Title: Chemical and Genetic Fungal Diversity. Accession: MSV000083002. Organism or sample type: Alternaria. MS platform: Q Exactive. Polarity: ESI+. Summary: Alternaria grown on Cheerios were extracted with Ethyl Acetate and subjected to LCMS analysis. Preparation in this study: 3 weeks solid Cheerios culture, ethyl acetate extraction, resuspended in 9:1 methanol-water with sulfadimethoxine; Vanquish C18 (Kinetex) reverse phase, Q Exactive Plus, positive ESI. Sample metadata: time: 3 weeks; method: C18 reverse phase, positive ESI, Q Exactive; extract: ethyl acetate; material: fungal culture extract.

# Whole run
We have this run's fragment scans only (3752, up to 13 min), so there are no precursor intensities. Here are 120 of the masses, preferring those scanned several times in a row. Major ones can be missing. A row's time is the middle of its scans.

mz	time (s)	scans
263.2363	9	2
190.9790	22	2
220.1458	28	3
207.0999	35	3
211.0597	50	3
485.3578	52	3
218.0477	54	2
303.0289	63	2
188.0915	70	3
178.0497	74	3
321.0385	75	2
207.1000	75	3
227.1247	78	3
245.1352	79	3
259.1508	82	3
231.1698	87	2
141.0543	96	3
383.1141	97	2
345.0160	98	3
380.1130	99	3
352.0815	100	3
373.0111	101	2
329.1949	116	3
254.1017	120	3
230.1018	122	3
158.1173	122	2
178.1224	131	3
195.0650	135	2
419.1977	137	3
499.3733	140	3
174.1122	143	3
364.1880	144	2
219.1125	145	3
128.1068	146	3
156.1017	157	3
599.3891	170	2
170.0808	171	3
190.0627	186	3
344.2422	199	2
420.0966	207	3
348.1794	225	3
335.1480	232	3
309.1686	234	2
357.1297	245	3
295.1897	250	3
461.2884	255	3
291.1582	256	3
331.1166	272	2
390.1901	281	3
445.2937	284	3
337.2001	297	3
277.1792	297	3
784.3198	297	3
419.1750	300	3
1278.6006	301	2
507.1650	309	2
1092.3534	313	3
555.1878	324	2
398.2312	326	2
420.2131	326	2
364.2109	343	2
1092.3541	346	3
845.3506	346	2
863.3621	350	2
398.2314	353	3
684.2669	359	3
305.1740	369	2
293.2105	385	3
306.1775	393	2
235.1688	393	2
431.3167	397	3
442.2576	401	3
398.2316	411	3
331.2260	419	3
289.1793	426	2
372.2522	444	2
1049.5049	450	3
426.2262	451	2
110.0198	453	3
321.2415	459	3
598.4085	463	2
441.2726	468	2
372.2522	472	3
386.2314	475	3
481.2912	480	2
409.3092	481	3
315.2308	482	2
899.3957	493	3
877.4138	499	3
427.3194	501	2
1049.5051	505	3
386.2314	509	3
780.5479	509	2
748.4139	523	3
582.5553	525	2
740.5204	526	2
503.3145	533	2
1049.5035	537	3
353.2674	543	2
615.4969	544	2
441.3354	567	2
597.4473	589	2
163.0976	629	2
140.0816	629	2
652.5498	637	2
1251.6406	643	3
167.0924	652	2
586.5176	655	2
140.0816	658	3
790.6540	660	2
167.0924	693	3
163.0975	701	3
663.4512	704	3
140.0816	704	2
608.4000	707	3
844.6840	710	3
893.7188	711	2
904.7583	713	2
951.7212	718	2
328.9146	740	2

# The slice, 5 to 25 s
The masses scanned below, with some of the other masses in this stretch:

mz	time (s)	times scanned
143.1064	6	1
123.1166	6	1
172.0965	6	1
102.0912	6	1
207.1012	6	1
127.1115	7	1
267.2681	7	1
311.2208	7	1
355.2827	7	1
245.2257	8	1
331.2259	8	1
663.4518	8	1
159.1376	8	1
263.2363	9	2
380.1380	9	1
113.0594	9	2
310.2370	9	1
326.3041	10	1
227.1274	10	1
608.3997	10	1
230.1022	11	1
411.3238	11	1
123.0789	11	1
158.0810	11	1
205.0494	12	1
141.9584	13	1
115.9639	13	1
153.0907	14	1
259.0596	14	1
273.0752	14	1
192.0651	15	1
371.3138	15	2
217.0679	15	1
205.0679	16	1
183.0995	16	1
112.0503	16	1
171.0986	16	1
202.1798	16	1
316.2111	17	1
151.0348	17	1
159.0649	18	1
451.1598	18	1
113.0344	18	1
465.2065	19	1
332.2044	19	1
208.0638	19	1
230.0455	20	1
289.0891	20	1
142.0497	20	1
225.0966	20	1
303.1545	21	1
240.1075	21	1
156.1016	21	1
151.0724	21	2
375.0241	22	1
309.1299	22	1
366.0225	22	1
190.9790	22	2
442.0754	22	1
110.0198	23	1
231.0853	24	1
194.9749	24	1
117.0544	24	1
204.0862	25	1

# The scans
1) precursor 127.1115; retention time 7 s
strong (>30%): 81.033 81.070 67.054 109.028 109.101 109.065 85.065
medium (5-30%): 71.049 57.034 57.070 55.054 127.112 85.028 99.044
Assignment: Likely formula C8H14O ([M+H]+, ion C8H15O+). (p = 0.98).
Fragment ions: m/z 127.112 C8H15O+ (precursor) | m/z 109.101 C8H13+ (H2O lost) | m/z 85.065 C5H9O+ (C3H6 lost) | m/z 81.070 C6H9+ (C2H6O lost) | m/z 71.049 C4H7O+ (C4H8 lost) | m/z 67.054 C5H7+ (C3H8O lost) | m/z 57.070 C4H9+ (C4H6O lost) | m/z 57.034 C3H5O+ (C5H10 lost) | m/z 55.054 C4H7+ (C4H8O lost)

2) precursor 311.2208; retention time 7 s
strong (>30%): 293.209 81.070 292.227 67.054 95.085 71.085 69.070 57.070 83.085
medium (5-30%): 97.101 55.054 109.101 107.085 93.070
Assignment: Ion formula C18H31O4+; adduct and structure open. (p = 1.00).
Fragment ions: m/z 109.101 C8H13+ | m/z 107.085 C8H11+ | m/z 97.101 C7H13+ | m/z 95.085 C7H11+ | m/z 93.070 C7H9+ | m/z 83.085 C6H11+ | m/z 81.070 C6H9+ | m/z 71.085 C5H11+ | m/z 69.070 C5H9+ | m/z 67.054 C5H7+ | m/z 57.070 C4H9+ | m/z 55.054 C4H7+

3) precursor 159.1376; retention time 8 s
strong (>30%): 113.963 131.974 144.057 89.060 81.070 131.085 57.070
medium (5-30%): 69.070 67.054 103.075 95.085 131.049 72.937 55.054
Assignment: Likely formula C9H18O2 ([M+H]+, ion C9H19O2+).

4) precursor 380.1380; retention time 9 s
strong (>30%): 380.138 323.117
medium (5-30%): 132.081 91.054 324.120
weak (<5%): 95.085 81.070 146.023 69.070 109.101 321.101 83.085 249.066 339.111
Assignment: [M+H]+ of C24H17N3O2, probably Benzomalvin B, CN1C(=O)c2ccccc2-n2c(nc3ccccc3c2=O)C1=Cc1ccccc1. (p = 0.87). Likely class: Pyrimidodiazepines.
Candidates for C24H17N3O2 [M+H]+, with the chance of each: 87% Benzomalvin B, CN1C(=O)c2ccccc2-n2c(nc3ccccc3c2=O)C1=Cc1ccccc1 | 13% not listed
Fragment ions: m/z 380.138 C24H18N3O2+ (precursor) | m/z 323.117 C22H15N2O+ (C2H3NO lost) | m/z 321.101 C22H13N2O+ (C2H5NO lost) | m/z 249.066 C15H9N2O2+ | m/z 132.081 C9H10N+ | m/z 91.054 C7H7+ benzyl/tropylium | m/z 81.070 C6H9+

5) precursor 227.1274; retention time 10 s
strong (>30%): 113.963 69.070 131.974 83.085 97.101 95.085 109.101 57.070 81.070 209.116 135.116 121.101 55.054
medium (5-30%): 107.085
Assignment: Neutral losses: H2O to 209.116, C5H8O4 to 95.085, C6H10O4 to 81.070. Fragments with one fitting formula: 135.116 C10H15+, 121.101 C9H13+, 109.101 C8H13+, 107.085 C8H11+, 97.101 C7H13+, 95.085 C7H11+, 83.085 C6H11+, 81.070 C6H9+, 69.070 C5H9+, 57.070 C4H9+, 55.054 C4H7+.

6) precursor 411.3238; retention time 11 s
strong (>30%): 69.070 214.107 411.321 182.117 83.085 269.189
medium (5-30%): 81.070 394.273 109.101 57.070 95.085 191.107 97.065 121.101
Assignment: Fragments with one fitting formula: 121.101 C9H13+, 109.101 C8H13+, 97.065 C6H9O+, 95.085 C7H11+, 83.085 C6H11+, 81.070 C6H9+, 69.070 C5H9+, 57.070 C4H9+.

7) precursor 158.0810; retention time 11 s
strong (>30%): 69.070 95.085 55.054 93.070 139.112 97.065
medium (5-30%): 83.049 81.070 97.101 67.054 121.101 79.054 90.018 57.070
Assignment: Likely formula C7H11NO3 ([M+H]+, ion C7H12NO3+). (p = 0.86).
Fragment ions: m/z 97.065 C6H9O+ (CH3NO2 lost) | m/z 90.018 C2H4NO3+ (C5H8 lost) | m/z 83.049 C5H7O+ (C2H5NO2 lost) | m/z 81.070 C6H9+ (CH3NO3 lost) | m/z 79.054 C6H7+ (CH5NO3 lost) | m/z 69.070 C5H9+ (C2H3NO3 lost) | m/z 67.054 C5H7+ (C2H5NO3 lost) | m/z 57.070 C4H9+ | m/z 55.054 C4H7+

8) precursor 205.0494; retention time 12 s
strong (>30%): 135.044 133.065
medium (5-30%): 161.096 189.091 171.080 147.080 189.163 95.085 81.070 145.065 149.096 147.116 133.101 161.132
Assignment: Candidate ion formulas, none certain: C11H9O4+ 0.34.

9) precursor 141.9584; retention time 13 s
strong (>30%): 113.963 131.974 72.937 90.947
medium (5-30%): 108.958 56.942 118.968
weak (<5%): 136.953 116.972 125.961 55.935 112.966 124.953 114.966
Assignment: Likely inorganic or metal-containing ion. (p = 0.80)

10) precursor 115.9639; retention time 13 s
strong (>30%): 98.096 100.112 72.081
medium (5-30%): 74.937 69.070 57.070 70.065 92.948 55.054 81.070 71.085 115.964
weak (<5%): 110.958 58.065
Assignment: Not annotated.

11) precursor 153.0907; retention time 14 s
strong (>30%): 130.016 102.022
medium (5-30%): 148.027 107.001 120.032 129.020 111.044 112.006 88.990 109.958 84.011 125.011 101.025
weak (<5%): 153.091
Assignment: Ion formula C9H13O2+; adduct and structure open. This scan alone may not settle the call. Some main peaks are unassigned, so the spectrum may be mixed.

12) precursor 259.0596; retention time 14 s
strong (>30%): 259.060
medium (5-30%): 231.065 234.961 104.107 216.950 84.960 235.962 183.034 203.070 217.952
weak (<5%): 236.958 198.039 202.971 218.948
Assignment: Ion formula probably C14H11O5+.

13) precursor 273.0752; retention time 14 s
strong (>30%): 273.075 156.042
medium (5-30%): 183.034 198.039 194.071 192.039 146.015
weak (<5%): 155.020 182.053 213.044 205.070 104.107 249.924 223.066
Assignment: Ion formula probably C15H13O5+. The call may need more than this one scan.

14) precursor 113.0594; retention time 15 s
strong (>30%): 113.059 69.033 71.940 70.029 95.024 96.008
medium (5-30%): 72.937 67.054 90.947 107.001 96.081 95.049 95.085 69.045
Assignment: Ion formula probably C6H9O2+.

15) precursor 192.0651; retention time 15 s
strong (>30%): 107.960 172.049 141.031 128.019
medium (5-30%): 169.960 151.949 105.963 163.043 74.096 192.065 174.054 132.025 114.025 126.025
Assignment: Ion formula probably C10H10NO3+. This scan alone may not settle the call. Some main peaks are unassigned, so the spectrum may be mixed.

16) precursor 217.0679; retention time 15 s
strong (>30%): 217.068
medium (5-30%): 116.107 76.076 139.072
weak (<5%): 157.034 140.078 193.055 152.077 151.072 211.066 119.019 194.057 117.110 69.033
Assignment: Ion formula probably C7H14NaO6+. This scan alone may not settle the call.

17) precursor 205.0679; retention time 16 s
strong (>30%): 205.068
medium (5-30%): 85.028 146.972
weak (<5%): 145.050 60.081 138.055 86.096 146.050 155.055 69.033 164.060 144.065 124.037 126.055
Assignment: Fragments with one fitting formula: 138.055 C7H8NO2+, 126.055 C6H8NO2+, 69.033 C4H5O+.

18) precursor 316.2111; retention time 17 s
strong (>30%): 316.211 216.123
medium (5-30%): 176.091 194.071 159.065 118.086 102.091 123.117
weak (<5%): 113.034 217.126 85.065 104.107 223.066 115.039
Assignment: Tentatively COC(=O)CCC(=O)OCCN1C(C)(C)CC(O)CC1(C)C (C16H29NO5, [M+H]+). (p = 0.62).
Candidates for C16H29NO5 [M+H]+, with the chance of each: 62% COC(=O)CCC(=O)OCCN1C(C)(C)CC(O)CC1(C)C | 6% C=C(CC(=O)OC)OOCCN1C(C)(C)CC(O)CC1(C)C | 3% COC(=O)CCC(=O)OCCN1C(C)(C)CCC(O)C1(C)C | 29% not listed
Fragment ions: m/z 316.211 C16H30NO5+ (precursor) | m/z 216.123 C10H18NO4+ | m/z 176.091 C7H14NO4+ | m/z 159.065 C7H11O4+ | m/z 123.117 C9H15+ | m/z 118.086 C5H12NO2+ | m/z 115.039 C5H7O3+ | m/z 104.107 C5H14NO+ | m/z 102.091 C5H12NO+ | m/z 85.065 C5H9O+

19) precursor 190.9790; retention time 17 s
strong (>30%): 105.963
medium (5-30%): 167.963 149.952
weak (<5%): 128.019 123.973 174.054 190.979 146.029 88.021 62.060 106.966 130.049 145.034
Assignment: Likely inorganic or metal-containing ion. (p = 0.80)

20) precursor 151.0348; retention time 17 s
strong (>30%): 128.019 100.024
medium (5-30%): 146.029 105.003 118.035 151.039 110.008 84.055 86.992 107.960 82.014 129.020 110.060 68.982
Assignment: Probably not a sample metabolite as such: magnesium adduct ion, MgC5H7N2O2+. (p = 0.79)

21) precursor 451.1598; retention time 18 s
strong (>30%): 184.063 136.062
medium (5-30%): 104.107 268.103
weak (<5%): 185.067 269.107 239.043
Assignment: Fragments with one fitting formula: 136.062 C5H6N5+, 104.107 C5H14NO+.

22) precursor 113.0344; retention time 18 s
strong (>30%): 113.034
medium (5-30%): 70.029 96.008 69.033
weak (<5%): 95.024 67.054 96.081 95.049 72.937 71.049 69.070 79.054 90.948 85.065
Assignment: [M+H]+ of C4H4N2O2, probably Uracil, O=c1cc[nH]c(=O)[nH]1. (p = 0.78). Likely class: Diazines.
Candidates for C4H4N2O2 [M+H]+, with the chance of each: 78% Uracil, O=c1cc[nH]c(=O)[nH]1 | 22% not listed
Fragment ions: m/z 113.034 C4H5N2O2+ (precursor) | m/z 96.008 C4H2NO2+ (NH3 lost) | m/z 95.024 C4H3N2O+ (H2O lost) | m/z 70.029 C3H4NO+ (HNCO lost)

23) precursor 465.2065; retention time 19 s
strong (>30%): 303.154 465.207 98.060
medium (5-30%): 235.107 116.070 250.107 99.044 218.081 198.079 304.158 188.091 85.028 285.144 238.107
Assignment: [M+H]+ of C19H32N2O11; a weak lead is COC1=C(NC(CCC(N)=O)COC2OC(CO)C(O)C(O)C2O)CC(O)(CO)CC1=O or something close to it. (p = 0.52).
Candidates for C19H32N2O11 [M+H]+, with the chance of each: 26% COC1=C(NC(CCC(N)=O)COC2OC(CO)C(O)C(O)C2O)CC(O)(CO)CC1=O | 13% COC1=C(NC(CCC(N)=O)COC2C(CO)OC(O)C(O)C2O)CC(O)(CO)CC1=O | 61% not listed
Fragment ions: m/z 465.207 C19H33N2O11+ (precursor) | m/z 303.154 C13H23N2O6+ | m/z 285.144 C13H21N2O5+ | m/z 250.107 C13H16NO4+ | m/z 238.107 C12H16NO4+ | m/z 235.107 C12H15N2O3+ | m/z 218.081 C12H12NO3+ | m/z 188.091 C8H14NO4+ | m/z 116.070 C5H10NO2+ | m/z 99.044 C5H7O2+ | m/z 98.060 C5H8NO+ | m/z 85.028 C4H5O2+

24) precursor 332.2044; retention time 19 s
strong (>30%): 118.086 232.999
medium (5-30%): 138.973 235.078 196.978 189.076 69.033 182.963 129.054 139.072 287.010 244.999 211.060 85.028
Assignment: Fragments with one fitting formula: 129.054 C6H9O3+, 118.086 C5H12NO2+, 85.028 C4H5O2+, 69.033 C4H5O+.

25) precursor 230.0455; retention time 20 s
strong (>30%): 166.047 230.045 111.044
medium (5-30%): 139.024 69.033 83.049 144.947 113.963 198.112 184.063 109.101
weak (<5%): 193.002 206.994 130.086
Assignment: Likely formula C7H13NO4S ([M+Na]+, ion C7H13NNaO4S+). This scan alone may not settle the call. (p = 0.88).
Fragment ions: m/z 230.045 C7H13NNaO4S+ (precursor) | m/z 166.047 C6H9NNaO3+ (CH4OS lost) | m/z 130.086 C6H12NO2+ (CHNaO2S lost) | m/z 113.963 C3NO2S+ | m/z 111.044 C6H7O2+ | m/z 83.049 C5H7O+ | m/z 69.033 C4H5O+

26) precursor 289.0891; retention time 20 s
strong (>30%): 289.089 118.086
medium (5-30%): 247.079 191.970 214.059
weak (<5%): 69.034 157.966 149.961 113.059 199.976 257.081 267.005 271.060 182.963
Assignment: Ion formula probably C15H14NO5+. What was isolated is the M+1 isotope of that ion.

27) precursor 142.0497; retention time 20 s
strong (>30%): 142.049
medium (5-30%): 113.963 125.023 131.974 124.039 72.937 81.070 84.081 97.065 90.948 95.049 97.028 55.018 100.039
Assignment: Ion formula C6H8NO3+; adduct and structure open. This scan alone may not settle the call.

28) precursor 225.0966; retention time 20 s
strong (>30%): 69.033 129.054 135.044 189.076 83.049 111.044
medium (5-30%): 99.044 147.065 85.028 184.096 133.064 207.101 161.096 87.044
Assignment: Likely formula C8H16O7 ([M+H]+, ion C8H17O7+). (p = 0.97).
Fragment ions: m/z 189.076 C8H13O5+ (2 H2O lost) | m/z 147.065 C6H11O4+ (C2H6O3 lost) | m/z 135.044 C8H7O2+ | m/z 129.054 C6H9O3+ | m/z 111.044 C6H7O2+ | m/z 99.044 C5H7O2+ | m/z 87.044 C4H7O2+ | m/z 85.028 C4H5O2+ | m/z 83.049 C5H7O+ | m/z 69.033 C4H5O+

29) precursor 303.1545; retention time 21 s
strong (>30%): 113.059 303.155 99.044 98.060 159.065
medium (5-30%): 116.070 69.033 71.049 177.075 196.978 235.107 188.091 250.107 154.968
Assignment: Ion formula C13H23N2O6+; adduct and structure open. This scan alone may not settle the call. (p = 0.95).
Fragment ions: m/z 303.155 C13H23N2O6+ (precursor) | m/z 250.107 C13H16NO4+ (2 H2O + NH3 lost) | m/z 235.107 C12H15N2O3+ | m/z 188.091 C8H14NO4+ | m/z 177.075 C7H13O5+ | m/z 159.065 C7H11O4+ | m/z 116.070 C5H10NO2+ | m/z 113.059 C6H9O2+ | m/z 99.044 C5H7O2+ | m/z 98.060 C5H8NO+ | m/z 71.049 C4H7O+ | m/z 69.033 C4H5O+

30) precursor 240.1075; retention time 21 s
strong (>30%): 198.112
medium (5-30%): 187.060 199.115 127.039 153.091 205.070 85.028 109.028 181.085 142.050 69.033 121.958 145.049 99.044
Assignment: Likely formula C8H14O7 ([M+NH4]+, ion C8H18NO7+). Some main peaks are unassigned, so the spectrum may be mixed.

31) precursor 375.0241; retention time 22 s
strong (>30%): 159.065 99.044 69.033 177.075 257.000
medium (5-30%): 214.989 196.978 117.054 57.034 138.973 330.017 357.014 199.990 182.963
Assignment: Candidate ion formulas, none certain: C11H13N4O7P2+ 0.45. Neutral losses: H2O to 357.014. Fragments with one fitting formula: 159.065 C7H11O4+, 117.054 C5H9O3+, 99.044 C5H7O2+, 69.033 C4H5O+, 57.034 C3H5O+.

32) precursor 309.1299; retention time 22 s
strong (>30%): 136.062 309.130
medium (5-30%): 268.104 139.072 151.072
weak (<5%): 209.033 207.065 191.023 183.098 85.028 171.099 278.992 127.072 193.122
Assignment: [M+H]+ of C12H16N6O4; a weak lead is NECA, CCNC(=O)C1OC(n2cnc3c(N)ncnc32)C(O)C1O or something close to it. (p = 0.58).
Candidates for C12H16N6O4 [M+H]+, with the chance of each: 35% NECA, CCNC(=O)C1OC(n2cnc3c(N)ncnc32)C(O)C1O | 65% not listed
Fragment ions: m/z 309.130 C12H17N6O4+ (precursor) | m/z 268.104 C10H14N5O4+ (C2H3N lost) | m/z 136.062 C5H6N5+

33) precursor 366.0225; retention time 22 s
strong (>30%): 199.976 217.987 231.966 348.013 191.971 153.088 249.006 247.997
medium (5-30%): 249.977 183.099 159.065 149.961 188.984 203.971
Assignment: Neutral losses: H2O to 348.013, C6H10O5 to 203.971. Fragments with one fitting formula: 159.065 C7H11O4+.

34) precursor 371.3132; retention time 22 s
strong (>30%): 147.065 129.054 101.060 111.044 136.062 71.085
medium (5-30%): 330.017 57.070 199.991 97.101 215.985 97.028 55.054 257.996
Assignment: [M+H]+ of C22H42O4, probably Di(2-ethylhexyl) adipate, CCCCC(CC)COC(=O)CCCCC(=O)OCC(CC)CCCC. (p = 0.84). Likely class: Fatty Acyls.
Candidates for C22H42O4 [M+H]+, with the chance of each: 84% Di(2-ethylhexyl) adipate, CCCCC(CC)COC(=O)CCCCC(=O)OCC(CC)CCCC | 16% not listed
Fragment ions: m/z 147.065 C6H11O4+ | m/z 129.054 C6H9O3+ | m/z 111.044 C6H7O2+ | m/z 101.060 C5H9O2+ | m/z 97.101 C7H13+ | m/z 97.028 C5H5O2+ | m/z 71.085 C5H11+ | m/z 57.070 C4H9+ (*CCCC) | m/z 55.054 C4H7+

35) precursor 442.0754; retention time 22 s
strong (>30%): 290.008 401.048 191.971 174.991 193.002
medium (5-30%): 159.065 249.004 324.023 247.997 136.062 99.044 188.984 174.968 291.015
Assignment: Fragments with one fitting formula: 159.065 C7H11O4+, 136.062 C5H6N5+, 99.044 C5H7O2+.

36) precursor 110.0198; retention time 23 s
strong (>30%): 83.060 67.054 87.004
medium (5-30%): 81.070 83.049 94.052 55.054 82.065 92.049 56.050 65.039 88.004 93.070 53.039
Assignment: Fragments with one fitting formula: 65.039 C5H5+.

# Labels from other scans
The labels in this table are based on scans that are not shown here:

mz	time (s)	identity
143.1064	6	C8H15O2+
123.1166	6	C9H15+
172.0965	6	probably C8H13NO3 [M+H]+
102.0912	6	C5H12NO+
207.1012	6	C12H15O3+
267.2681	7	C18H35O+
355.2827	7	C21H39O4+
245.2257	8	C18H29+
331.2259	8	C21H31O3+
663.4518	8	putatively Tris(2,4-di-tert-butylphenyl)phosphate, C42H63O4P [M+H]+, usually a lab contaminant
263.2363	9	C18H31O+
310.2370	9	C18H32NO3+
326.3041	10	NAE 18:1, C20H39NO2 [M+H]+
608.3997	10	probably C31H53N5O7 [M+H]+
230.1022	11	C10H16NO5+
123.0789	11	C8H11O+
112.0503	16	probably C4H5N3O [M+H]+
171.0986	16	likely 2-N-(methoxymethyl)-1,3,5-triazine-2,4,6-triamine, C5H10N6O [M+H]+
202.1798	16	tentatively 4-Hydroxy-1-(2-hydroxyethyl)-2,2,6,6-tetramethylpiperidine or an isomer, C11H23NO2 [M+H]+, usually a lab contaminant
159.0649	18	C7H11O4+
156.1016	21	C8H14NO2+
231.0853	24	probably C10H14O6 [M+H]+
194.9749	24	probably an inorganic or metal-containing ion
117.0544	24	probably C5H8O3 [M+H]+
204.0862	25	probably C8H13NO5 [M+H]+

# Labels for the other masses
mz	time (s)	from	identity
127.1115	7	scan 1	probably C8H14O [M+H]+
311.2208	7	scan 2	C18H31O4+
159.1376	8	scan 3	probably C9H18O2 [M+H]+
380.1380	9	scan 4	likely Benzomalvin B, C24H17N3O2 [M+H]+
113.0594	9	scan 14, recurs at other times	tentatively C6H9O2+ (perhaps background, or a peak's tail)
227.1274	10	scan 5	not assigned
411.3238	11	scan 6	not assigned
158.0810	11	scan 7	probably C7H11NO3 [M+H]+
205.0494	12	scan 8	not assigned
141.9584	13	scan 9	probably an inorganic or metal-containing ion
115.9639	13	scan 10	not assigned
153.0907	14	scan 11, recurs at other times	probably C9H13O2+ (the spectrum may be mixed) (perhaps background, or a peak's tail)
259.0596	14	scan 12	tentatively C14H11O5+
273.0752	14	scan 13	tentatively C15H13O5+
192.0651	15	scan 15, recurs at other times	tentatively C10H10NO3+ (the spectrum may be mixed) (perhaps background, or a peak's tail)
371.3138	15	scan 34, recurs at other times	likely Di(2-ethylhexyl) adipate, C22H42O4 [M+H]+, usually a lab contaminant (perhaps background, or a peak's tail)
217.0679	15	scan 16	tentatively C7H14NaO6+
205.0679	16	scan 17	not assigned
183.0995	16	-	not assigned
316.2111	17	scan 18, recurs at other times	tentatively COC(=O)CCC(=O)OCCN1C(C)(C)CC(O)CC1(C)C, C16H29NO5 [M+H]+, usually a lab contaminant (perhaps background, or a peak's tail)
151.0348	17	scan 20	probably a magnesium adduct ion
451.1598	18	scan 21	not assigned
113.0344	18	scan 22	likely Uracil, C4H4N2O2 [M+H]+
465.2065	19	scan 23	tentatively COC1=C(NC(CCC(N)=O)COC2OC(CO)C(O)C(O)C2O)CC(O)(CO)CC1=O or an isomer, C19H32N2O11 [M+H]+
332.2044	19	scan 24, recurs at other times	not assigned (perhaps background, or a peak's tail)
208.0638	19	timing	probably [M+H]+ of the molecule that gives 230.0455 (C7H13NO4S)
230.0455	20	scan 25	probably C7H13NO4S [M+Na]+
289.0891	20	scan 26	perhaps an isotope peak of C15H14NO5+
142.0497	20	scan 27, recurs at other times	probably C6H8NO3+ (perhaps background, or a peak's tail)
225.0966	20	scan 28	probably C8H16O7 [M+H]+
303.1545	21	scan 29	probably C13H23N2O6+
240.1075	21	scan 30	probably C8H14O7 [M+NH4]+ (the spectrum may be mixed)
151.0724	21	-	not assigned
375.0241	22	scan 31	not assigned
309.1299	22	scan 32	tentatively NECA or an isomer, C12H16N6O4 [M+H]+
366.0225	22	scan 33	not assigned
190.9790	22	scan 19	probably an inorganic or metal-containing ion
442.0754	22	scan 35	not assigned
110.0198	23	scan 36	not assigned

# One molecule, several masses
- At 20 s, 2 masses probably come from one molecule, C7H13NO4S: 230.0455 [M+Na]+ and 208.0638 [M+H]+.